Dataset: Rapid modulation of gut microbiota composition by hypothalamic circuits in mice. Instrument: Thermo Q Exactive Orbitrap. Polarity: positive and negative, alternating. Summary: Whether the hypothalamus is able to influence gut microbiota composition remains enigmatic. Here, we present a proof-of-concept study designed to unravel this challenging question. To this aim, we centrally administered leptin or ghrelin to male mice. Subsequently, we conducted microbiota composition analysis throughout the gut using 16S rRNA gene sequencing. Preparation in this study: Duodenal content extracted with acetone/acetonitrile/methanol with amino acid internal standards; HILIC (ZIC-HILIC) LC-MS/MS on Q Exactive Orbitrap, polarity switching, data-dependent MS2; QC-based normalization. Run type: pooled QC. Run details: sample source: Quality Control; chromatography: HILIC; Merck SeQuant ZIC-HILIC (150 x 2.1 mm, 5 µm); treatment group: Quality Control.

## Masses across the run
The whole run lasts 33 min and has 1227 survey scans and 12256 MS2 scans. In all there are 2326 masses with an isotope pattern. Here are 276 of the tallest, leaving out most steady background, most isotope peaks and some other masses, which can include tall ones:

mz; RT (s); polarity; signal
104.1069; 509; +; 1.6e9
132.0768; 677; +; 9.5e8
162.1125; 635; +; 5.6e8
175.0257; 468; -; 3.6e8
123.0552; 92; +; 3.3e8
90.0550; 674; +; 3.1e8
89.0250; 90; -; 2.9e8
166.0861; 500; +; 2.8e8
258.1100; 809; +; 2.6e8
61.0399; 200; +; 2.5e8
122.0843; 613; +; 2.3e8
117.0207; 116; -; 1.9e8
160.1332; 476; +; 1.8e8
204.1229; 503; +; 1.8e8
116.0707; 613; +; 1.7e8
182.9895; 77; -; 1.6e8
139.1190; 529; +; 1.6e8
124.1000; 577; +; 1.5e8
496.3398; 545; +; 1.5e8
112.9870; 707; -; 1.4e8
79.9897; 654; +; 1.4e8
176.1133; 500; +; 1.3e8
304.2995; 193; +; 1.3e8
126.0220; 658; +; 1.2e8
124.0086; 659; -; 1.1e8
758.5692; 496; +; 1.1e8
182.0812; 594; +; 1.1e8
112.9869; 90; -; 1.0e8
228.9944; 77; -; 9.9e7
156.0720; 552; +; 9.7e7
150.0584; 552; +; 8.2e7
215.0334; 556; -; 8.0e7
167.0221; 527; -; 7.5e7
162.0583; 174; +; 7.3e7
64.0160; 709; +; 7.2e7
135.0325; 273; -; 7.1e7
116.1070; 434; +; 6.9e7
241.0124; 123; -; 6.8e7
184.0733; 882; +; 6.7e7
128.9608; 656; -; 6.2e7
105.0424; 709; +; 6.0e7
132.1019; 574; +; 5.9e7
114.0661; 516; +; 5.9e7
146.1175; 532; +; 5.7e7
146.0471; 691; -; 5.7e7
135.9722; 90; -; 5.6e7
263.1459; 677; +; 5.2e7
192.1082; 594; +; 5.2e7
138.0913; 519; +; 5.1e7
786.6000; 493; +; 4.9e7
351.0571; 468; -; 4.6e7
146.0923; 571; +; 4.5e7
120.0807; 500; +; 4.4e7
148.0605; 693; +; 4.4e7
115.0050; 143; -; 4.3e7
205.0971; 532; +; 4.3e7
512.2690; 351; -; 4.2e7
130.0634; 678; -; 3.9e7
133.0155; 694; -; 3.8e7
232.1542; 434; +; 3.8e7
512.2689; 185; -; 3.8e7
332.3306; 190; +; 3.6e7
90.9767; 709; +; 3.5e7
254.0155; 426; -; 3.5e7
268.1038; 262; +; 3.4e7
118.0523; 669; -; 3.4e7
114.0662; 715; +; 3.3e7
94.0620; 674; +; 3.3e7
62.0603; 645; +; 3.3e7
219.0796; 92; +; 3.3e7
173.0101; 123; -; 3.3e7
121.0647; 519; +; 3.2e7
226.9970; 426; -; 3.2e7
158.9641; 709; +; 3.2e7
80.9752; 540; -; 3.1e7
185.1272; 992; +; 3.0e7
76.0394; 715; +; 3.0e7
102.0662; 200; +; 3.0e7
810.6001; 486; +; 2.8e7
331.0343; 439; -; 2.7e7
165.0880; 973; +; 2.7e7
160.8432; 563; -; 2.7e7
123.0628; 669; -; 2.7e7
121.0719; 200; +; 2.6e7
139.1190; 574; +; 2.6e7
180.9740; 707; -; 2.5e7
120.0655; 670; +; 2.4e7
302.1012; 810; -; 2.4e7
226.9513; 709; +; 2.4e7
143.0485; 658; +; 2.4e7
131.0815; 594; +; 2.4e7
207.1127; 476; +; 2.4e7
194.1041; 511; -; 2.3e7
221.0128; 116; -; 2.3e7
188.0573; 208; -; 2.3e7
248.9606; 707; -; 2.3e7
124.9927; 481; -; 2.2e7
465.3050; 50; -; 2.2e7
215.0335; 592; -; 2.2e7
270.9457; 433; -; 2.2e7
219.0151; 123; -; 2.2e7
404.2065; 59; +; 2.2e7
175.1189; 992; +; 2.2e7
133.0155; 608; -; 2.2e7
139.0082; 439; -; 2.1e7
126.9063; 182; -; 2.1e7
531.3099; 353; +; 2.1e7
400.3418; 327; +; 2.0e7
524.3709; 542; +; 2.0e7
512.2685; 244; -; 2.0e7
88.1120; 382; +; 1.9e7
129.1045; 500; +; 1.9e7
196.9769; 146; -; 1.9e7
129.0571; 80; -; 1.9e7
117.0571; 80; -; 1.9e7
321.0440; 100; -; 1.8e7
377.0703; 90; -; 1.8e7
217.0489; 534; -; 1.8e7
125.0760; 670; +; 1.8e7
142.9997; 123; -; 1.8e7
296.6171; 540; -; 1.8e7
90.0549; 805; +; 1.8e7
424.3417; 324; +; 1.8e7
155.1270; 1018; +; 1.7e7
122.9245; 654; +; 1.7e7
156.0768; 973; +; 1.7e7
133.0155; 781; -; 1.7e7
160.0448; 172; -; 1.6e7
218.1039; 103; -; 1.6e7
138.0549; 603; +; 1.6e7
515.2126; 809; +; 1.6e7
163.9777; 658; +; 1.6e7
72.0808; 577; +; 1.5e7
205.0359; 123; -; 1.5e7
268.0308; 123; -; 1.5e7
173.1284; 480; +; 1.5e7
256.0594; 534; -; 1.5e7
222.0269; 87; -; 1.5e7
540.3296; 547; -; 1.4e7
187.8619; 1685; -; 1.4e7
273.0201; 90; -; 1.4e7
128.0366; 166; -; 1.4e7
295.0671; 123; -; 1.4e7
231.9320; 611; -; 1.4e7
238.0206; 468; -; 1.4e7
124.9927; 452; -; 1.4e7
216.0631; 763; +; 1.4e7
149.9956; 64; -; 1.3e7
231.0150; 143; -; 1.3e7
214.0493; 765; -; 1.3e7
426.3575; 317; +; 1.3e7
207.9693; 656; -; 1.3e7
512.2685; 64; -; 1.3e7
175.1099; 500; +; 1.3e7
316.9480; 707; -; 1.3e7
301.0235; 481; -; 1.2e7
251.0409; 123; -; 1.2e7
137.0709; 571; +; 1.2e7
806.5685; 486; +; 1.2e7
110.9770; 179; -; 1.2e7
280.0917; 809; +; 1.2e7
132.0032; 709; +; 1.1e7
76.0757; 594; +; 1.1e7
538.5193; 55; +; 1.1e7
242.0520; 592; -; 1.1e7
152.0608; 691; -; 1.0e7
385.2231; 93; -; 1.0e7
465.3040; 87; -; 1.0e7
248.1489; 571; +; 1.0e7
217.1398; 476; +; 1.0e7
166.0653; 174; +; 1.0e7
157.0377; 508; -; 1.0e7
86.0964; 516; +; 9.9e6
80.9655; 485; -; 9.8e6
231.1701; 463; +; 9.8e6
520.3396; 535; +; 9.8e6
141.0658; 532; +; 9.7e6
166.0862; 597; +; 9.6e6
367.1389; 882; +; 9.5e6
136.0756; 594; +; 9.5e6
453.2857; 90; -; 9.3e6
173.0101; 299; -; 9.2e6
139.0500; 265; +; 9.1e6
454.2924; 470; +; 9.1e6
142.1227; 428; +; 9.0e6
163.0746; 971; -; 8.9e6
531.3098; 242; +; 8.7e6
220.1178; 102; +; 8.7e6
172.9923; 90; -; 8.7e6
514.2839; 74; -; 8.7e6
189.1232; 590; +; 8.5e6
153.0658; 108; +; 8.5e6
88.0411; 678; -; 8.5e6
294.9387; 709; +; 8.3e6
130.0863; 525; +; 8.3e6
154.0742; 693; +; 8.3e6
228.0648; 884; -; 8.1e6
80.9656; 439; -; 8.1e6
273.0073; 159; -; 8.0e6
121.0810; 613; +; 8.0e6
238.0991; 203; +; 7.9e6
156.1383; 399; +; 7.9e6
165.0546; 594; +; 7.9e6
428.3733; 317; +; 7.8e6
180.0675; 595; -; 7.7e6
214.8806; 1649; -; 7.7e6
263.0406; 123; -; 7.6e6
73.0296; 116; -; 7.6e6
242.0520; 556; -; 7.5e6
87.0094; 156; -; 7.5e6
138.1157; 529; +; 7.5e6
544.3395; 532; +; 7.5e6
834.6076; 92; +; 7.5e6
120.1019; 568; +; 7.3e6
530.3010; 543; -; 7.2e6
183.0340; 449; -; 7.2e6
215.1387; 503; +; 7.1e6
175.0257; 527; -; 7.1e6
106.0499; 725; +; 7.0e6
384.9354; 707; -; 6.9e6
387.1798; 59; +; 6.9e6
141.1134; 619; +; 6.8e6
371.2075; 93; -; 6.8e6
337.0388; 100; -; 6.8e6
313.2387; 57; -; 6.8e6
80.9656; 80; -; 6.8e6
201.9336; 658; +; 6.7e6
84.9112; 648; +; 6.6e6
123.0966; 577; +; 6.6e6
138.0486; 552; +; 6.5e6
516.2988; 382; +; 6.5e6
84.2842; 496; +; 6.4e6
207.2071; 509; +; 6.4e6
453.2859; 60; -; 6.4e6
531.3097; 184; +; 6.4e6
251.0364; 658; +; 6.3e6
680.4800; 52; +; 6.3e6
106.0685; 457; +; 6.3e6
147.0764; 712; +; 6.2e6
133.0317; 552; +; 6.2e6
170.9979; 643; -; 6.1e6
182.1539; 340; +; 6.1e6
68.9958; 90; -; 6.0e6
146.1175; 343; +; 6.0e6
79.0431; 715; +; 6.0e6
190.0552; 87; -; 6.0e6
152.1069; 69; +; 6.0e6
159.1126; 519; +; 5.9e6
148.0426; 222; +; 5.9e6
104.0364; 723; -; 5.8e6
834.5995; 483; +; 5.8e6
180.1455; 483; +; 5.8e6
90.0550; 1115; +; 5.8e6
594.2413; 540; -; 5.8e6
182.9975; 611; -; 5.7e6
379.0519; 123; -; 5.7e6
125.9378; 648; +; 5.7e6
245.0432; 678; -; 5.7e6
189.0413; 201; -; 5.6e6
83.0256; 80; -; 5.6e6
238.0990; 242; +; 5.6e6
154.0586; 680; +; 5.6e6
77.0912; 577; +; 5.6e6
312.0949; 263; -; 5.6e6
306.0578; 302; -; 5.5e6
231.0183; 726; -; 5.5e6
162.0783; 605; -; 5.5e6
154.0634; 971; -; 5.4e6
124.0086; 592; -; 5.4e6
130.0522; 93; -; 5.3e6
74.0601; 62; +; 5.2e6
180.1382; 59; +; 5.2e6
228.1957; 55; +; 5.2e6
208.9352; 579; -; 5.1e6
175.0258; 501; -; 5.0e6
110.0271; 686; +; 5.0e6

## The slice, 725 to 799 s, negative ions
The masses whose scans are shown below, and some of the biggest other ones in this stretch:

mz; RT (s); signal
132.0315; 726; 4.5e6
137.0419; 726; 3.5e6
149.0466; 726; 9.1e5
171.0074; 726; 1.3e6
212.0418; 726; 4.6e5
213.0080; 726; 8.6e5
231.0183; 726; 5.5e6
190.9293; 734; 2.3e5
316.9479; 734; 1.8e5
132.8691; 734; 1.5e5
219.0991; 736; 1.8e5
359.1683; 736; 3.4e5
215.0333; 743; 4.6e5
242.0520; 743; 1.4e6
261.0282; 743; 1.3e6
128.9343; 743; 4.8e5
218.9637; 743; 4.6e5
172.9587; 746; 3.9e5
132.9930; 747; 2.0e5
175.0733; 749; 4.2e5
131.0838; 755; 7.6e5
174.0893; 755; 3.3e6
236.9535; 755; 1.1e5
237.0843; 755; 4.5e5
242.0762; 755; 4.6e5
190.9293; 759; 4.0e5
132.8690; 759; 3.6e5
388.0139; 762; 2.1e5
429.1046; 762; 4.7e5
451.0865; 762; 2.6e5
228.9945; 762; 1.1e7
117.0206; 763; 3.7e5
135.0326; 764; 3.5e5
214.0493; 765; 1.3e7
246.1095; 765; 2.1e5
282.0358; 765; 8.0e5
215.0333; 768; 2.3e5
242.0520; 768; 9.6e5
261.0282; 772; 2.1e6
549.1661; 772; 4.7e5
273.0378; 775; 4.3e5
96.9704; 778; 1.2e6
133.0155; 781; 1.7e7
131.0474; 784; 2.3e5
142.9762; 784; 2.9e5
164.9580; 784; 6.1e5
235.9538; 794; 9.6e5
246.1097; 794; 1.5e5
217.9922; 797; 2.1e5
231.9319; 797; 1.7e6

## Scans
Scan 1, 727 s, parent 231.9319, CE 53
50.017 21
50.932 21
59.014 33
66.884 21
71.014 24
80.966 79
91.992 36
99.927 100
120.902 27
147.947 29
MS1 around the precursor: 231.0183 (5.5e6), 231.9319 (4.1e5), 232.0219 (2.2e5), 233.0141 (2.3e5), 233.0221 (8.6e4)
Unknown.

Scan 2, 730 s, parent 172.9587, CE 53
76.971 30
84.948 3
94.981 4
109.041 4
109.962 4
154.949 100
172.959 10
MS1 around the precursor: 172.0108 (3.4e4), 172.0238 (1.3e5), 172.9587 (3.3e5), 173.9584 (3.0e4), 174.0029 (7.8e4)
Likely inorganic or metal-containing ion. Confidence 0.80.

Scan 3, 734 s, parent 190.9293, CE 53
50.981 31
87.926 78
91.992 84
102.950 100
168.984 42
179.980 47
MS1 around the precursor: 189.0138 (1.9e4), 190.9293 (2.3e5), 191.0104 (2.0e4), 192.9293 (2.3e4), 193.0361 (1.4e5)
Likely inorganic or metal-containing ion. Confidence 0.65.

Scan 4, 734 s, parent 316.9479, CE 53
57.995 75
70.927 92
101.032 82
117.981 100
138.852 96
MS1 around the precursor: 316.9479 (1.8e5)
Likely inorganic or metal-containing ion. Confidence 0.65.

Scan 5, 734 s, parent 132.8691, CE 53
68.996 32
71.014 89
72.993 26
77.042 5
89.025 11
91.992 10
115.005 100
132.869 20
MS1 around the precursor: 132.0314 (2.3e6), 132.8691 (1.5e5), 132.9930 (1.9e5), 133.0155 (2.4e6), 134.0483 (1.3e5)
Unassigned. The spectrum may be mixed.

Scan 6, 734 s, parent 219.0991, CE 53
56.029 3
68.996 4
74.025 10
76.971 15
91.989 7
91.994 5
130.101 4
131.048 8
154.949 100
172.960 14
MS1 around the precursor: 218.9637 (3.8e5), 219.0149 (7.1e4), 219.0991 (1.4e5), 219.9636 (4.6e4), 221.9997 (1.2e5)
Ion formula probably C8H15N2O5-. This scan alone may not settle the call. Some main peaks are unassigned, so the spectrum may be mixed. The spectrum may be mixed.

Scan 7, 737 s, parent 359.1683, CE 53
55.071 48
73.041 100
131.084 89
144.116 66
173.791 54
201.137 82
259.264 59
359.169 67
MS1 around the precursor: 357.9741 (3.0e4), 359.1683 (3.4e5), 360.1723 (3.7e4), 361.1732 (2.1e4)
Ion formula probably C13H23N6O6-.

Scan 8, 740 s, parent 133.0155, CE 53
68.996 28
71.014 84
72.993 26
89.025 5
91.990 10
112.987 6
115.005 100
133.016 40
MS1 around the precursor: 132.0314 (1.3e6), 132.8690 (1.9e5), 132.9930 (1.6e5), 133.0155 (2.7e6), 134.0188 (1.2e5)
Ion formula probably C5HN4O-. This scan alone may not settle the call.

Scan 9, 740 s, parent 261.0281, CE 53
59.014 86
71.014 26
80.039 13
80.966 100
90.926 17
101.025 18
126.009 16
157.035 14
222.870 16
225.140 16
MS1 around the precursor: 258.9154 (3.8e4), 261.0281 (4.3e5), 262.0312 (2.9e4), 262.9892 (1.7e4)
Formula candidates: C6H13O9S- 0.23. Mass differences fit C6H12O6 to 80.966.

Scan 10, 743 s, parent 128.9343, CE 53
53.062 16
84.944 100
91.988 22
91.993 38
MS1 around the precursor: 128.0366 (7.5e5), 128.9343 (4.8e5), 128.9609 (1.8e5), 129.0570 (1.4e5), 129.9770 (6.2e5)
Likely inorganic or metal-containing ion. This scan alone may not settle the call. Confidence 0.78.

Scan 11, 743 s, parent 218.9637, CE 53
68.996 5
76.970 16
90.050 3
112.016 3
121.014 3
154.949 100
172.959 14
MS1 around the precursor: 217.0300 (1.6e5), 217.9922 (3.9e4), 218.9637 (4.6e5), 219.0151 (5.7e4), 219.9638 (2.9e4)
Ion formula probably C3H7O7S2-. Confidence 0.79.
Peaks: 76.970: CHO2S- (loss of C2H6O5S) | 154.949: C2H3O4S2- (loss of CH2O2 + H2O) | 172.959: C2H5O5S2- (loss of CH2O2)

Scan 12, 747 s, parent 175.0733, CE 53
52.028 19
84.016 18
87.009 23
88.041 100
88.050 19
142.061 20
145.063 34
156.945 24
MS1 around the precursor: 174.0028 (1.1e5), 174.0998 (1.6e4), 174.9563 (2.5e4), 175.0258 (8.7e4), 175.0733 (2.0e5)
Mass differences fit CH2O to 145.063.

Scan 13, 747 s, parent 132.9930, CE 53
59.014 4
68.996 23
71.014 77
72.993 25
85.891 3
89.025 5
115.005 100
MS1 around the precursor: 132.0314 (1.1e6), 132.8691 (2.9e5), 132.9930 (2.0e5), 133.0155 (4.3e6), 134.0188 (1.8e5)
No annotation. The spectrum may be mixed.

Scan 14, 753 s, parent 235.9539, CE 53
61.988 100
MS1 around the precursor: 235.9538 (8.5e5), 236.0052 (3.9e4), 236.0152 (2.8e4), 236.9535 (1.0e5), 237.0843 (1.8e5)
Formula candidates: C5H3ClN3O4S- 0.12.

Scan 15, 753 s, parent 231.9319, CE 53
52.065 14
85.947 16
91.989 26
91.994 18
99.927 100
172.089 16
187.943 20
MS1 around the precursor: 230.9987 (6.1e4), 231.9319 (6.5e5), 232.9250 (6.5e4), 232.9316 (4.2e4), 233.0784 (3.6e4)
Likely inorganic or metal-containing ion. This scan alone may not settle the call. Confidence 0.78.

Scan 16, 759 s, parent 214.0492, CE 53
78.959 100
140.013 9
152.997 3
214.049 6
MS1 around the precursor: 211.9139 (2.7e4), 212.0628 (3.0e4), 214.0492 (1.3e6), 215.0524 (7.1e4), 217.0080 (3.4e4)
Likely glycerol-3-phosphoethanolamine, NCCOP(=O)(O)OCC(O)CO (C5H14NO6P, [M-H]-). Confidence 0.77. Likely class: Glycerophospholipids.
Peaks: 78.959: O3P- metaphosphate | 214.049: C5H13NO6P- precursor
Structure candidates for C5H14NO6P [M-H]-, most likely first: glycerol-3-phosphoethanolamine, NCCOP(=O)(O)OCC(O)CO (0.77) | NCCOP(=O)(O)OC(CO)CO (in silico) (0.03) | other (0.20)

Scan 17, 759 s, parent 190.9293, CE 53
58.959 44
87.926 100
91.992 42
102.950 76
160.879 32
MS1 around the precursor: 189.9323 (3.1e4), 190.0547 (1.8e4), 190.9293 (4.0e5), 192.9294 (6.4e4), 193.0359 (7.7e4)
Likely inorganic or metal-containing ion. Confidence 0.65.

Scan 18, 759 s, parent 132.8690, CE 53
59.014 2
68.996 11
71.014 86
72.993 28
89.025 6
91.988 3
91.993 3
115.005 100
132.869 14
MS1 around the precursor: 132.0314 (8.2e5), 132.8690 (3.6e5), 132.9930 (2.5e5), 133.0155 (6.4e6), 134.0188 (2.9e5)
Unassigned. The spectrum may be mixed.

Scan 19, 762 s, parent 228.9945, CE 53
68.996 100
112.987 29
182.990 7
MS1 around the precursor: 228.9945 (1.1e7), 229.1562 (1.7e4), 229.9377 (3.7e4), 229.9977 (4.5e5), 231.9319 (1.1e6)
Ion formula probably C4H3F6O4-. Confidence 0.84.
Peaks: 68.996: CF3- (loss of C3H3F3O4) | 182.990: C3HF6O2- (loss of CH2O2)

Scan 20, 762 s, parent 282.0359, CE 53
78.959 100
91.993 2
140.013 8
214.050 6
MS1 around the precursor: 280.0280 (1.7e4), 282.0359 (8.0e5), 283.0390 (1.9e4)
Comes out with scan 16, and the two masses fit one molecule, C5H14NO6P, as [M-H]- there and [M-H+HCOONa]- here. Likely glycerol-3-phosphoethanolamine, NCCOP(=O)(O)OCC(O)CO (C5H14NO6P, [M-H+HCOONa]-). Another ion of the same compound would help confirm this. Confidence 0.72.
Peaks: 78.959: O3P- metaphosphate

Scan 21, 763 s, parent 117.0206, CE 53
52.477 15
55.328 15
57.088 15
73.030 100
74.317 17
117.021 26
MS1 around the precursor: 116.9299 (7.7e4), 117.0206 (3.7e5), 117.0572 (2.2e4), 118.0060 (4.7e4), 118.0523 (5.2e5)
Ion formula probably C5HN4-. Another ion of the same compound would help confirm this.

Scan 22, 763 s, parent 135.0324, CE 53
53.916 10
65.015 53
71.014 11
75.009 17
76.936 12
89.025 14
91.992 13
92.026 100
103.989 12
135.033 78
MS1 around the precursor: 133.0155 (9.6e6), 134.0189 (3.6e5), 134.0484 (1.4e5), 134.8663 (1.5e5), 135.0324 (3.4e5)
Mass differences fit HNCO to 92.026.

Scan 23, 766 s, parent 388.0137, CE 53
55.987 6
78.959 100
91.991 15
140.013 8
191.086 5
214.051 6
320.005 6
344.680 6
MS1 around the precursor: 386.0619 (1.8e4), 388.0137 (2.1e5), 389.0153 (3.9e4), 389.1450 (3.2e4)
Formula candidates: C9H16N3O8P2S- 0.19.

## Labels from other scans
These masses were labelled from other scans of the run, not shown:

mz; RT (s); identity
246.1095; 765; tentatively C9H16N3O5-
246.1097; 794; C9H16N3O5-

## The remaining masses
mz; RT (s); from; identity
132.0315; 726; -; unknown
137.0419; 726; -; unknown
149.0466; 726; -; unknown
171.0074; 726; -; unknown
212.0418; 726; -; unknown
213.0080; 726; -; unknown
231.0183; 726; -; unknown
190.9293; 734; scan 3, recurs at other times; probably an inorganic or metal-containing ion (perhaps background, or a peak's tail)
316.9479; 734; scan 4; probably an inorganic or metal-containing ion
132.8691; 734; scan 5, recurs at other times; unknown (perhaps background, or a peak's tail)
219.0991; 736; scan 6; tentatively C8H15N2O5- (the spectrum may be mixed)
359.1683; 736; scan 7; tentatively C13H23N6O6-
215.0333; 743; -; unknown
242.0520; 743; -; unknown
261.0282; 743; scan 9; unknown
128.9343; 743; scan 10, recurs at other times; probably an inorganic or metal-containing ion (perhaps background, or a peak's tail)
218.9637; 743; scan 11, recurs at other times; tentatively C3H7O7S2- (perhaps background, or a peak's tail)
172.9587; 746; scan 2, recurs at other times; probably an inorganic or metal-containing ion (perhaps background, or a peak's tail)
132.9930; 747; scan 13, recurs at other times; unknown (perhaps background, or a peak's tail)
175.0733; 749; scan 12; unknown
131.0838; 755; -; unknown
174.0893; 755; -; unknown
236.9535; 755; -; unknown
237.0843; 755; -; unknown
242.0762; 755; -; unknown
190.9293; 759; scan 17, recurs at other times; probably an inorganic or metal-containing ion (perhaps background, or a peak's tail)
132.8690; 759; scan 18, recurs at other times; unknown (perhaps background, or a peak's tail)
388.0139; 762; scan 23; unknown
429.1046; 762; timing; probably [2M-H]- of the molecule that gives 214.0493 (likely glycerol-3-phosphoethanolamine)
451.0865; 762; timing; probably [2M+Na-2H]- of the molecule that gives 214.0493 (likely glycerol-3-phosphoethanolamine)
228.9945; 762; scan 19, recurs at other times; tentatively C4H3F6O4- (perhaps background, or a peak's tail)
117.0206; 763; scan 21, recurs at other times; tentatively C5HN4- (perhaps background, or a peak's tail)
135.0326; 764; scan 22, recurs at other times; unknown (perhaps background, or a peak's tail)
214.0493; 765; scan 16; likely glycerol-3-phosphoethanolamine, C5H14NO6P [M-H]-
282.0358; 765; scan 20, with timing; probably [M-H+HCOONa]- of the molecule that gives 214.0493 (likely glycerol-3-phosphoethanolamine)
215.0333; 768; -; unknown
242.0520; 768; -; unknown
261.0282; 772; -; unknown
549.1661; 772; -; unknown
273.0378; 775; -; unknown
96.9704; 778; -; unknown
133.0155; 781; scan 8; tentatively C5HN4O-
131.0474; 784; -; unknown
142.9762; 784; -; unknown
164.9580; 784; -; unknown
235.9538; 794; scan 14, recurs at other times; unknown (perhaps background, or a peak's tail)
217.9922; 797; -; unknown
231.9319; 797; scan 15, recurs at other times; probably an inorganic or metal-containing ion (perhaps background, or a peak's tail)

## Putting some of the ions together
- At 765 s, 4 masses probably come from one molecule, likely glycerol-3-phosphoethanolamine (C5H14NO6P): 214.0493 [M-H]-, 282.0358 [M-H+HCOONa]-, 429.1046 [2M-H]- and 451.0865 [2M+Na-2H]-.